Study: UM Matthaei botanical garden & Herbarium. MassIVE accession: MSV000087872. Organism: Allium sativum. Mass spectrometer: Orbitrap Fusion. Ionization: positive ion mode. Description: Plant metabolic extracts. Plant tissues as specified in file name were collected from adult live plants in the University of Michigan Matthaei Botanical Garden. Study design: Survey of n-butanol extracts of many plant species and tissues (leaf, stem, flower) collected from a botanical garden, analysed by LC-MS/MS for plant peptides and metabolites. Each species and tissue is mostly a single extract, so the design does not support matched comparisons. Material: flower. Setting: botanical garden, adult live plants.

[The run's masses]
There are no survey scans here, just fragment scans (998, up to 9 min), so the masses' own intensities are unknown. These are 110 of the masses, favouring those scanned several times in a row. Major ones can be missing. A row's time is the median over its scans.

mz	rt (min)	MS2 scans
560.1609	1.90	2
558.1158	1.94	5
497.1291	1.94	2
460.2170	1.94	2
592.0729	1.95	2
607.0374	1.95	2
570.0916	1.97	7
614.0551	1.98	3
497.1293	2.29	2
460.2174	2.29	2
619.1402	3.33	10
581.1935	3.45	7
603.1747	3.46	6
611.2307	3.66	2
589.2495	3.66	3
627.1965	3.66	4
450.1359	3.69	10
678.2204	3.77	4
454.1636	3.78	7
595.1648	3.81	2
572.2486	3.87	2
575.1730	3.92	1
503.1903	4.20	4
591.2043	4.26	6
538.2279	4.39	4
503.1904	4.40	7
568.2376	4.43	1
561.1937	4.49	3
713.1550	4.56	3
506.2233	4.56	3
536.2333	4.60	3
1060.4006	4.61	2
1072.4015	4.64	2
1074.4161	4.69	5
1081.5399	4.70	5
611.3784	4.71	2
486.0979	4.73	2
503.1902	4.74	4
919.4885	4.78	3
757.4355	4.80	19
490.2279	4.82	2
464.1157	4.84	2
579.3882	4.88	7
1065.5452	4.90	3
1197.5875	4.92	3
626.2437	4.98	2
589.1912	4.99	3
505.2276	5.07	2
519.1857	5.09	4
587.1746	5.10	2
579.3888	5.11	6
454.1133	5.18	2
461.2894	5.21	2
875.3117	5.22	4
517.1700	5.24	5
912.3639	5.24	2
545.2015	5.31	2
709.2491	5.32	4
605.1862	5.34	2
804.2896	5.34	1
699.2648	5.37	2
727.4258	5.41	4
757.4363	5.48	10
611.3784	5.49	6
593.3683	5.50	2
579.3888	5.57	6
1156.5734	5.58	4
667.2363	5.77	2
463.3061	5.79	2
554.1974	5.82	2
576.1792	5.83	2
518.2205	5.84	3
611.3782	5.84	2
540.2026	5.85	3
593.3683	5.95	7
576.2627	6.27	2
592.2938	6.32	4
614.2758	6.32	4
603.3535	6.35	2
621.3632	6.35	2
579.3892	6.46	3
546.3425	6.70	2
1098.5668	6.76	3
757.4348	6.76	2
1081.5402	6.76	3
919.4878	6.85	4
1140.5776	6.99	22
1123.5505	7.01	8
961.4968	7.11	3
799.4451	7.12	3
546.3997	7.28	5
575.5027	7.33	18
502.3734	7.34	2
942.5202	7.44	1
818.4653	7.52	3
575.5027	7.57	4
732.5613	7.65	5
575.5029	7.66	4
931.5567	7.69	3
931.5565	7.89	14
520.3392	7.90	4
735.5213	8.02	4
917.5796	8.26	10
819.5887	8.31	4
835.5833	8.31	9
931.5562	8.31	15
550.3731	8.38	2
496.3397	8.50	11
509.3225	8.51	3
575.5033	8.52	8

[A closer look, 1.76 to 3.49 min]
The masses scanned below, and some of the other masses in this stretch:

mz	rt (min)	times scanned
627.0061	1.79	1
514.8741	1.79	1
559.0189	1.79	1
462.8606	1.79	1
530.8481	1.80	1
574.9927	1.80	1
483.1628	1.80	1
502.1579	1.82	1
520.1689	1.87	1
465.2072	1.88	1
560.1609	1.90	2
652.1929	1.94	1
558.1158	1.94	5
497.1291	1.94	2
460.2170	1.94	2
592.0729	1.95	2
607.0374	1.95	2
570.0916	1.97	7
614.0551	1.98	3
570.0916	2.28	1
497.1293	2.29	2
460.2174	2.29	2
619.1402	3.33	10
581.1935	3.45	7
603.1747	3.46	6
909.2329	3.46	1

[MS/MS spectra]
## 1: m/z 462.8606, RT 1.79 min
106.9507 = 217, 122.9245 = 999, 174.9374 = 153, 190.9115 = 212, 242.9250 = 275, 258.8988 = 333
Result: Likely inorganic or metal-containing ion. Estimated probability 0.80.

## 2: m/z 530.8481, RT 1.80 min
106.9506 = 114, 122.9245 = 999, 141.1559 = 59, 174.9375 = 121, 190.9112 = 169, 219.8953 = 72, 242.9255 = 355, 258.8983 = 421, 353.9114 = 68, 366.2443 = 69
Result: Likely inorganic or metal-containing ion. Estimated probability 0.80.

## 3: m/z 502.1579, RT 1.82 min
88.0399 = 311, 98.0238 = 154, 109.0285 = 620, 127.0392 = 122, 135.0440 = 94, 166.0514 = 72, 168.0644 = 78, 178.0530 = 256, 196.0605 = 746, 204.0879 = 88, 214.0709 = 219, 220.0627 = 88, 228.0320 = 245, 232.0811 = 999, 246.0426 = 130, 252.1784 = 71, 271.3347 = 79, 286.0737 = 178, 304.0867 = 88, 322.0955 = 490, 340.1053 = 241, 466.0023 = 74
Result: [M+H]+ of C18H31NO13S; a weak lead is COC1OC(CSC2(C(=O)O)CC(O)C(NC(C)=O)C(C(O)C(O)CO)O2)C(O)C(O)C1O or something close to it. Estimated probability 0.66.
Assigned peaks: 340.1053 C12H22NO8S+ loss of C6H10O5 | 322.0955 C12H20NO7S+ loss of C6H12O6 | 304.0867 C8H18NO11+ loss of C10H14O2S | 246.0426 C9H12NO5S+ | 232.0811 C9H14NO6+ | 228.0320 C9H10NO4S+ | 220.0627 C8H14NO4S+ | 214.0709 C9H12NO5+ | 196.0605 C9H10NO4+ | 178.0530 C6H12NO3S+ | 135.0440 C8H7O2+ | 127.0392 C6H7O3+ | 109.0285 C6H5O2+ | 98.0238 C4H4NO2+ | 88.0399 C3H6NO2+

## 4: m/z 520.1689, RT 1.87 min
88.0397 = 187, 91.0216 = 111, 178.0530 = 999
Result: Best ion formula, uncertain: C18H34NO14S+. This ion alone may not settle the call. Estimated probability 0.71.
Assigned peaks: 178.0530 C6H12NO3S+ | 91.0216 C3H7OS+ | 88.0397 C3H6NO2+

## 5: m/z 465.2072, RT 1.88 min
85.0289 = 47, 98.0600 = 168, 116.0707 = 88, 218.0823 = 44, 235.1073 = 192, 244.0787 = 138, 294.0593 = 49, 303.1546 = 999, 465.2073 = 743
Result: [M+H]+ of C19H32N2O11; a weak lead is COC1=C(NC(CCC(N)=O)COC2OC(CO)C(O)C(O)C2O)CC(O)(CO)CC1=O or something close to it. Estimated probability 0.51.
Assigned peaks: 465.2073 C19H33N2O11+ (precursor) | 303.1546 C13H23N2O6+ loss of C6H10O5 | 235.1073 C12H15N2O3+ | 116.0707 C5H10NO2+ | 98.0600 C5H8NO+ | 85.0289 C4H5O2+
Structure candidates for C19H32N2O11 [M+H]+, most likely first: 0.38 COC1=C(NC(CCC(N)=O)COC2OC(CO)C(O)C(O)C2O)CC(O)(CO)CC1=O | 0.18 COC1=C(NC(CCC(N)=O)COC2C(CO)OC(O)C(O)C2O)CC(O)(CO)CC1=O | 0.03 COC1=C(NC(CO)CCC(N)=O)CC(CO)(OC2C(CO)OC(O)C(O)C2O)CC1=O | 0.41 other

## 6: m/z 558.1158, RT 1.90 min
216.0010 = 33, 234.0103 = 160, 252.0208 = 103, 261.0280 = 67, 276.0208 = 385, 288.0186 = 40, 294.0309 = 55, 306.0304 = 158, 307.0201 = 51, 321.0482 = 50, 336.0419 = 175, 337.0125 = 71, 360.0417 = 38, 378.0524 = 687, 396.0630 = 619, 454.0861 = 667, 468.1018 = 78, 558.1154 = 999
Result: Mass differences fit C6H10O5 to 396.0630, C6H12O6 to 378.0524, C12H20O10 to 234.0103.

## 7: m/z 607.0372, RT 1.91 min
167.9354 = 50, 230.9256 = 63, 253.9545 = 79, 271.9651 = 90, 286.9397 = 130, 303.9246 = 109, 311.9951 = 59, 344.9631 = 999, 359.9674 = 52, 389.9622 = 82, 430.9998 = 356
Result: Likely inorganic or metal-containing ion. Estimated probability 0.80.

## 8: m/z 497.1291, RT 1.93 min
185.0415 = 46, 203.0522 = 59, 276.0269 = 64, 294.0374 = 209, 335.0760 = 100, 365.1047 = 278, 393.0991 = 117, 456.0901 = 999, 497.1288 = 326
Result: Mass differences fit C6H10O5 to 335.0760. Formula candidates: C23H29O8S2+ 0.58. The first would be C23H28O8S2 as [M+H]+. Assuming C23H29O8S2+: fragments: 393.0991 C19H21O7S+, 365.1047 C18H21O6S+, 203.0522 C12H11OS+, 185.0415 C12H9S+.

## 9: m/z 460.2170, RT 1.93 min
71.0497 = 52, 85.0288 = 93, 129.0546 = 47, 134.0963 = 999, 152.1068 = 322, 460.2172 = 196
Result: Formula candidates: C21H34NO10+ 0.82. The first would be C21H30O10 as [M+NH4]+. Assuming C21H34NO10+: fragment formulas: 152.1068 C9H14NO+, 129.0546 C6H9O3+, 85.0288 C4H5O2+, 71.0497 C4H7O+.

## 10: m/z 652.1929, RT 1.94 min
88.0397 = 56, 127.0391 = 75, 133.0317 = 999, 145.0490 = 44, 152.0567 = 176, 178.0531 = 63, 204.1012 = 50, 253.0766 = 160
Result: Fragments with one fitting formula: 127.0391 C6H7O3+, 88.0397 C3H6NO2+.

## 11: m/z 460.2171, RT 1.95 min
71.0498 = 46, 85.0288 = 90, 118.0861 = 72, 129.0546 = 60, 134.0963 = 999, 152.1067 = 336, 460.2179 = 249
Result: Formula candidates: C21H34NO10+ 0.82. Assuming C21H34NO10+: assigned ions: 152.1067 C9H14NO+, 129.0546 C6H9O3+, 85.0288 C4H5O2+, 71.0498 C4H7O+.

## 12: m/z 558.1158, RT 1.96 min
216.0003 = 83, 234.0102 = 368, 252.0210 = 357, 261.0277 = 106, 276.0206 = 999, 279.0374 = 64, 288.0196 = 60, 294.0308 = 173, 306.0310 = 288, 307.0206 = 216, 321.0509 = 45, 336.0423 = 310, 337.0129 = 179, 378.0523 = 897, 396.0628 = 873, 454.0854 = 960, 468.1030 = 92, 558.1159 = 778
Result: Mass differences fit C6H10O5 to 396.0628, C6H12O6 to 378.0523, C12H20O10 to 234.0102.

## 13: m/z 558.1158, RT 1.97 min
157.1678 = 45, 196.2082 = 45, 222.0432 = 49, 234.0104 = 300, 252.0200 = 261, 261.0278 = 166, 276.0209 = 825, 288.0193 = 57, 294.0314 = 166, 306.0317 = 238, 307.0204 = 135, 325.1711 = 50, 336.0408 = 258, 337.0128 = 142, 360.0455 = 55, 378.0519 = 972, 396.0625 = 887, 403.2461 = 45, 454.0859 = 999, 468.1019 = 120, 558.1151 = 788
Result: Mass differences fit C6H10O5 to 396.0625, C6H12O6 to 378.0519, C12H20O10 to 234.0104.

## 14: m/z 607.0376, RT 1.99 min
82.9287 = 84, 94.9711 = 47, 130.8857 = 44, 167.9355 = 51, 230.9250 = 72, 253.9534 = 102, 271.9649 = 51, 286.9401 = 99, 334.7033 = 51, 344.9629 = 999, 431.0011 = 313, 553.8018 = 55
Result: Likely inorganic or metal-containing ion. Estimated probability 0.80.

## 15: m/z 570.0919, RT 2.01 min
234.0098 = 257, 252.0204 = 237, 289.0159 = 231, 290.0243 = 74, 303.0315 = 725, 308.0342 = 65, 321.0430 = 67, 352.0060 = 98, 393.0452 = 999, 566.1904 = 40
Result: Formula candidates: C23H24NO14S+ 0.09.

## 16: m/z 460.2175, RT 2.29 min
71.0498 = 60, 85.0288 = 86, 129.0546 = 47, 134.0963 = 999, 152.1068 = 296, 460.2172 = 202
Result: Formula candidates: C21H34NO10+ 0.89. The first would be C21H30O10 as [M+NH4]+. Assuming C21H34NO10+: fragment formulas: 152.1068 C9H14NO+, 129.0546 C6H9O3+, 85.0288 C4H5O2+, 71.0498 C4H7O+.

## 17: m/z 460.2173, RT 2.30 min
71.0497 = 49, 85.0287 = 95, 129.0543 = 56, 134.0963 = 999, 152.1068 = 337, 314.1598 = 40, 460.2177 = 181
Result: Formula candidates: C21H34NO10+ 0.84. The first would be C21H30O10 as [M+NH4]+. Assuming C21H34NO10+: assigned ions: 314.1598 C15H24NO6+, 152.1068 C9H14NO+, 129.0543 C6H9O3+, 85.0287 C4H5O2+, 71.0497 C4H7O+.

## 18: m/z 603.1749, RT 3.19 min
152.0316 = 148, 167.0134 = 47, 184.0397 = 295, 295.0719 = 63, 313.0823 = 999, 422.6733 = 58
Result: Ion formula C22H36N4NaO10S2+; adduct and structure open. Estimated probability 0.97. Class: Carboxylic acids and derivatives.

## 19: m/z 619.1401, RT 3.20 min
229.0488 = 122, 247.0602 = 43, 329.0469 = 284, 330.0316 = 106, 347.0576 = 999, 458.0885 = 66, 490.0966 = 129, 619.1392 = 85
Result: Mass differences fit C5H7NO3 to 490.0966. Formula candidates: C27H27N2O15+ 0.10.

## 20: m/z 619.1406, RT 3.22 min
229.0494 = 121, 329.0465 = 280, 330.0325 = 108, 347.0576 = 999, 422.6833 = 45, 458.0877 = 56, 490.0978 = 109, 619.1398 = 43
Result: Mass differences fit C5H7NO3 to 490.0978. Formula candidates: C27H27N2O15+ 0.18.

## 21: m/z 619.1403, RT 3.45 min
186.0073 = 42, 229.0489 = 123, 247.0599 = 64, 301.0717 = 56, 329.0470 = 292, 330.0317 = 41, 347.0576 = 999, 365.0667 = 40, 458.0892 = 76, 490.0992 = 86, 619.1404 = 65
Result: Formula candidates: C31H27N2O10S+ 0.26.

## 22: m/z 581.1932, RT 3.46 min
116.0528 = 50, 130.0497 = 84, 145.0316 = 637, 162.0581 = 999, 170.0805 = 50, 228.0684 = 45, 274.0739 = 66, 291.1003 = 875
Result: Ion formula C22H37N4O10S2+; adduct and structure open. Estimated probability 0.95. Class: Carboxylic acids and derivatives.
Assigned peaks: 274.0739 C11H16NO5S+ | 228.0684 C10H14NO3S+ | 170.0805 C8H12NO3+ | 162.0581 C6H12NO2S+ | 145.0316 C6H9O2S+ | 130.0497 C5H8NO3+ | 116.0528 C5H10NS+

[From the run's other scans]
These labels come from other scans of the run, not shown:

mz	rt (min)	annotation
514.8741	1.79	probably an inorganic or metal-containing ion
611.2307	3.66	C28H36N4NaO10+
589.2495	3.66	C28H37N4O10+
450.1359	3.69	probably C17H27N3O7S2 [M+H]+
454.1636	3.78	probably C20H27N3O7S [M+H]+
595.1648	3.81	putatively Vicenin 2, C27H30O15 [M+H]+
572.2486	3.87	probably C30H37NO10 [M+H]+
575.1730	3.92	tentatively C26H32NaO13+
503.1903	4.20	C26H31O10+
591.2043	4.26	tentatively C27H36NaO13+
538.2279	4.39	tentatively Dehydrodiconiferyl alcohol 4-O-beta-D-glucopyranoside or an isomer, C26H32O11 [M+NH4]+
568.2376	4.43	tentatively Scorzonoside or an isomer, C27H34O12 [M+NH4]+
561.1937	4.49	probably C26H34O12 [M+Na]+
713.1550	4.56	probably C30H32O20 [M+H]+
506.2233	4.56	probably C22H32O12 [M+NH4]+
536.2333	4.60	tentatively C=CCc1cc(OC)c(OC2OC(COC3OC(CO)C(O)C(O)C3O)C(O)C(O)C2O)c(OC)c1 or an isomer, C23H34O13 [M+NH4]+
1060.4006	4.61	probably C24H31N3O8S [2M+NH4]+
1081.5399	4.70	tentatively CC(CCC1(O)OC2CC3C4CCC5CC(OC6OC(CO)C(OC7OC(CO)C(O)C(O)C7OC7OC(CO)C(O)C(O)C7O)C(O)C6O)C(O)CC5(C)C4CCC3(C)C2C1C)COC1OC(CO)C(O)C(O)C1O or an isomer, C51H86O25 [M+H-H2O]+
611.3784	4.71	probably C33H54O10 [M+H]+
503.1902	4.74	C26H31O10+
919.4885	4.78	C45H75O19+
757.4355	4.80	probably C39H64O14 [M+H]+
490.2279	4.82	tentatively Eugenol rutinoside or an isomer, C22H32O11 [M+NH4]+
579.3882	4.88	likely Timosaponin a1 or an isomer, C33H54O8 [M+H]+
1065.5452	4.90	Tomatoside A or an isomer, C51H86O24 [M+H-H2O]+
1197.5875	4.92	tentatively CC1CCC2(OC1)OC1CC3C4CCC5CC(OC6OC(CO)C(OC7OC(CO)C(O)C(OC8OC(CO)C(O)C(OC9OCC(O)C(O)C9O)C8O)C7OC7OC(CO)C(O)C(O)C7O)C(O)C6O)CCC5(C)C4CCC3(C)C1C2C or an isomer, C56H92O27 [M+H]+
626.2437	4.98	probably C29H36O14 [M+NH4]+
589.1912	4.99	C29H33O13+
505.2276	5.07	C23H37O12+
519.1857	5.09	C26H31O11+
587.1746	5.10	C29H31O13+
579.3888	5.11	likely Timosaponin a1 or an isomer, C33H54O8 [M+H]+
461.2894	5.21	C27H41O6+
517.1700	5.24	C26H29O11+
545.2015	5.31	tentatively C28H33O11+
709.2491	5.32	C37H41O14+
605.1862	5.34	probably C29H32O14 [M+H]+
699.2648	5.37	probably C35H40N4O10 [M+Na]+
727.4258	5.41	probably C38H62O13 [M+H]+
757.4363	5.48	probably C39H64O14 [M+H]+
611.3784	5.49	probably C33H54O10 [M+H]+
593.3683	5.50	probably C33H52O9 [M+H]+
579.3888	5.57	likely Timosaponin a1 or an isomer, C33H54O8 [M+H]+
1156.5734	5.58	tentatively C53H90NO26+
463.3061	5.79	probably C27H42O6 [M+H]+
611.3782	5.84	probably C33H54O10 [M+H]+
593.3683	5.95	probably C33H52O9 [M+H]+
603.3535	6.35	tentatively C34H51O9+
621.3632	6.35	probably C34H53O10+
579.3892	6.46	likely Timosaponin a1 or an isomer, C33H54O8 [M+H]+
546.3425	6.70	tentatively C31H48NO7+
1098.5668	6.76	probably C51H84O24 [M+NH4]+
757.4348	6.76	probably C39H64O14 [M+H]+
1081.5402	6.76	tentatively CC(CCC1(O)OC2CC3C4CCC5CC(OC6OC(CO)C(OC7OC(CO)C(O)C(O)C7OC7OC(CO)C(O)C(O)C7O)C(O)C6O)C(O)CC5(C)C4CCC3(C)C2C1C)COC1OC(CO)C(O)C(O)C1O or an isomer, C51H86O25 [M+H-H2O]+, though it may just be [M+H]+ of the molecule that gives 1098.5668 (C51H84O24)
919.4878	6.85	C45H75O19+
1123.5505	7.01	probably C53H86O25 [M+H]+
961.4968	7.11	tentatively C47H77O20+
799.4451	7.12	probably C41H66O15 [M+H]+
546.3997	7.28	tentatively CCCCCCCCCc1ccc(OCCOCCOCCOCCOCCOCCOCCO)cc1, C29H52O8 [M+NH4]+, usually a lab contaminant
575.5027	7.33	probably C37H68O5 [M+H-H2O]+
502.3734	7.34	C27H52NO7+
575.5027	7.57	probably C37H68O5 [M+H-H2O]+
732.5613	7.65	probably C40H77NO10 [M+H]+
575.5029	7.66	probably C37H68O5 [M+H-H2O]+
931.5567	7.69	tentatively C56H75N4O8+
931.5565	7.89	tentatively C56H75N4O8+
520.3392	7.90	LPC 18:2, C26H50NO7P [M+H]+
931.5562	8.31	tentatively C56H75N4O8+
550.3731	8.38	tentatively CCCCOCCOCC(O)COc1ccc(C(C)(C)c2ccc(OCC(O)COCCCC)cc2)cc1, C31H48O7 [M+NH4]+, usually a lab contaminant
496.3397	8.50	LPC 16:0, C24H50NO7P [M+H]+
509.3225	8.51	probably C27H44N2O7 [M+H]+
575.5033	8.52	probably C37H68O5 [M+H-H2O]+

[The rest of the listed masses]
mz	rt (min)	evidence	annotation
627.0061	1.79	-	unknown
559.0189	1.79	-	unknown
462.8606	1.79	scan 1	probably an inorganic or metal-containing ion
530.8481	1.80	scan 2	probably an inorganic or metal-containing ion
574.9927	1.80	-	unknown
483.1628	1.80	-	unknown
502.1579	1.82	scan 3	tentatively COC1OC(CSC2(C(=O)O)CC(O)C(NC(C)=O)C(C(O)C(O)CO)O2)C(O)C(O)C1O or an isomer, C18H31NO13S [M+H]+
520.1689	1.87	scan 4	tentatively C18H34NO14S+
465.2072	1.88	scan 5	tentatively COC1=C(NC(CCC(N)=O)COC2OC(CO)C(O)C(O)C2O)CC(O)(CO)CC1=O or an isomer, C19H32N2O11 [M+H]+
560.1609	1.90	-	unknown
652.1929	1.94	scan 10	unknown
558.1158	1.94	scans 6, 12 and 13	unknown
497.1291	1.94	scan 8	unknown
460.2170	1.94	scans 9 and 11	unknown
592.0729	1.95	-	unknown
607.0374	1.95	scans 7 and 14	probably an inorganic or metal-containing ion
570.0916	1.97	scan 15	unknown
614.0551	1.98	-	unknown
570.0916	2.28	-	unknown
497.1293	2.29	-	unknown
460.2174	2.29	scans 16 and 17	unknown
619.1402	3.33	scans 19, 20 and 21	unknown
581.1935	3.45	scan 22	C22H37N4O10S2+
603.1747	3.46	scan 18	C22H36N4NaO10S2+
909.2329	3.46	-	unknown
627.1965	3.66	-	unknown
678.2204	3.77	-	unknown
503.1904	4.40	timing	probably [M+H-H2O]+ of the molecule that gives 538.2279 (C26H32O11)
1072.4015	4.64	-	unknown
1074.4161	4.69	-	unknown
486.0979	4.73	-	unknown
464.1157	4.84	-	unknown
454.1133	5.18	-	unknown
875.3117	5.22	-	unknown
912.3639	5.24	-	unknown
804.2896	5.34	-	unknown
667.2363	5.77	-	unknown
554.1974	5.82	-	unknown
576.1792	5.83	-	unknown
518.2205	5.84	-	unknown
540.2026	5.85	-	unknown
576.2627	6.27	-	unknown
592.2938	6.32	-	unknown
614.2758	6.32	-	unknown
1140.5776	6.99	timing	probably [M+NH4]+ of the molecule that gives 1123.5505 (C53H86O25)
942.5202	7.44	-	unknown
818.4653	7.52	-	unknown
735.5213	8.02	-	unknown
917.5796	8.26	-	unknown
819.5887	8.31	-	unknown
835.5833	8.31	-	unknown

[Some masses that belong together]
- At 4.39 min, 2 masses probably come from one molecule, tentatively Dehydrodiconiferyl alcohol 4-O-beta-D-glucopyranoside or an isomer (C26H32O11): 538.2279 [M+NH4]+ and 503.1904 [M+H-H2O]+.
- At 7.01 min, 2 masses probably come from one molecule, C53H86O25: 1123.5505 [M+H]+ and 1140.5776 [M+NH4]+.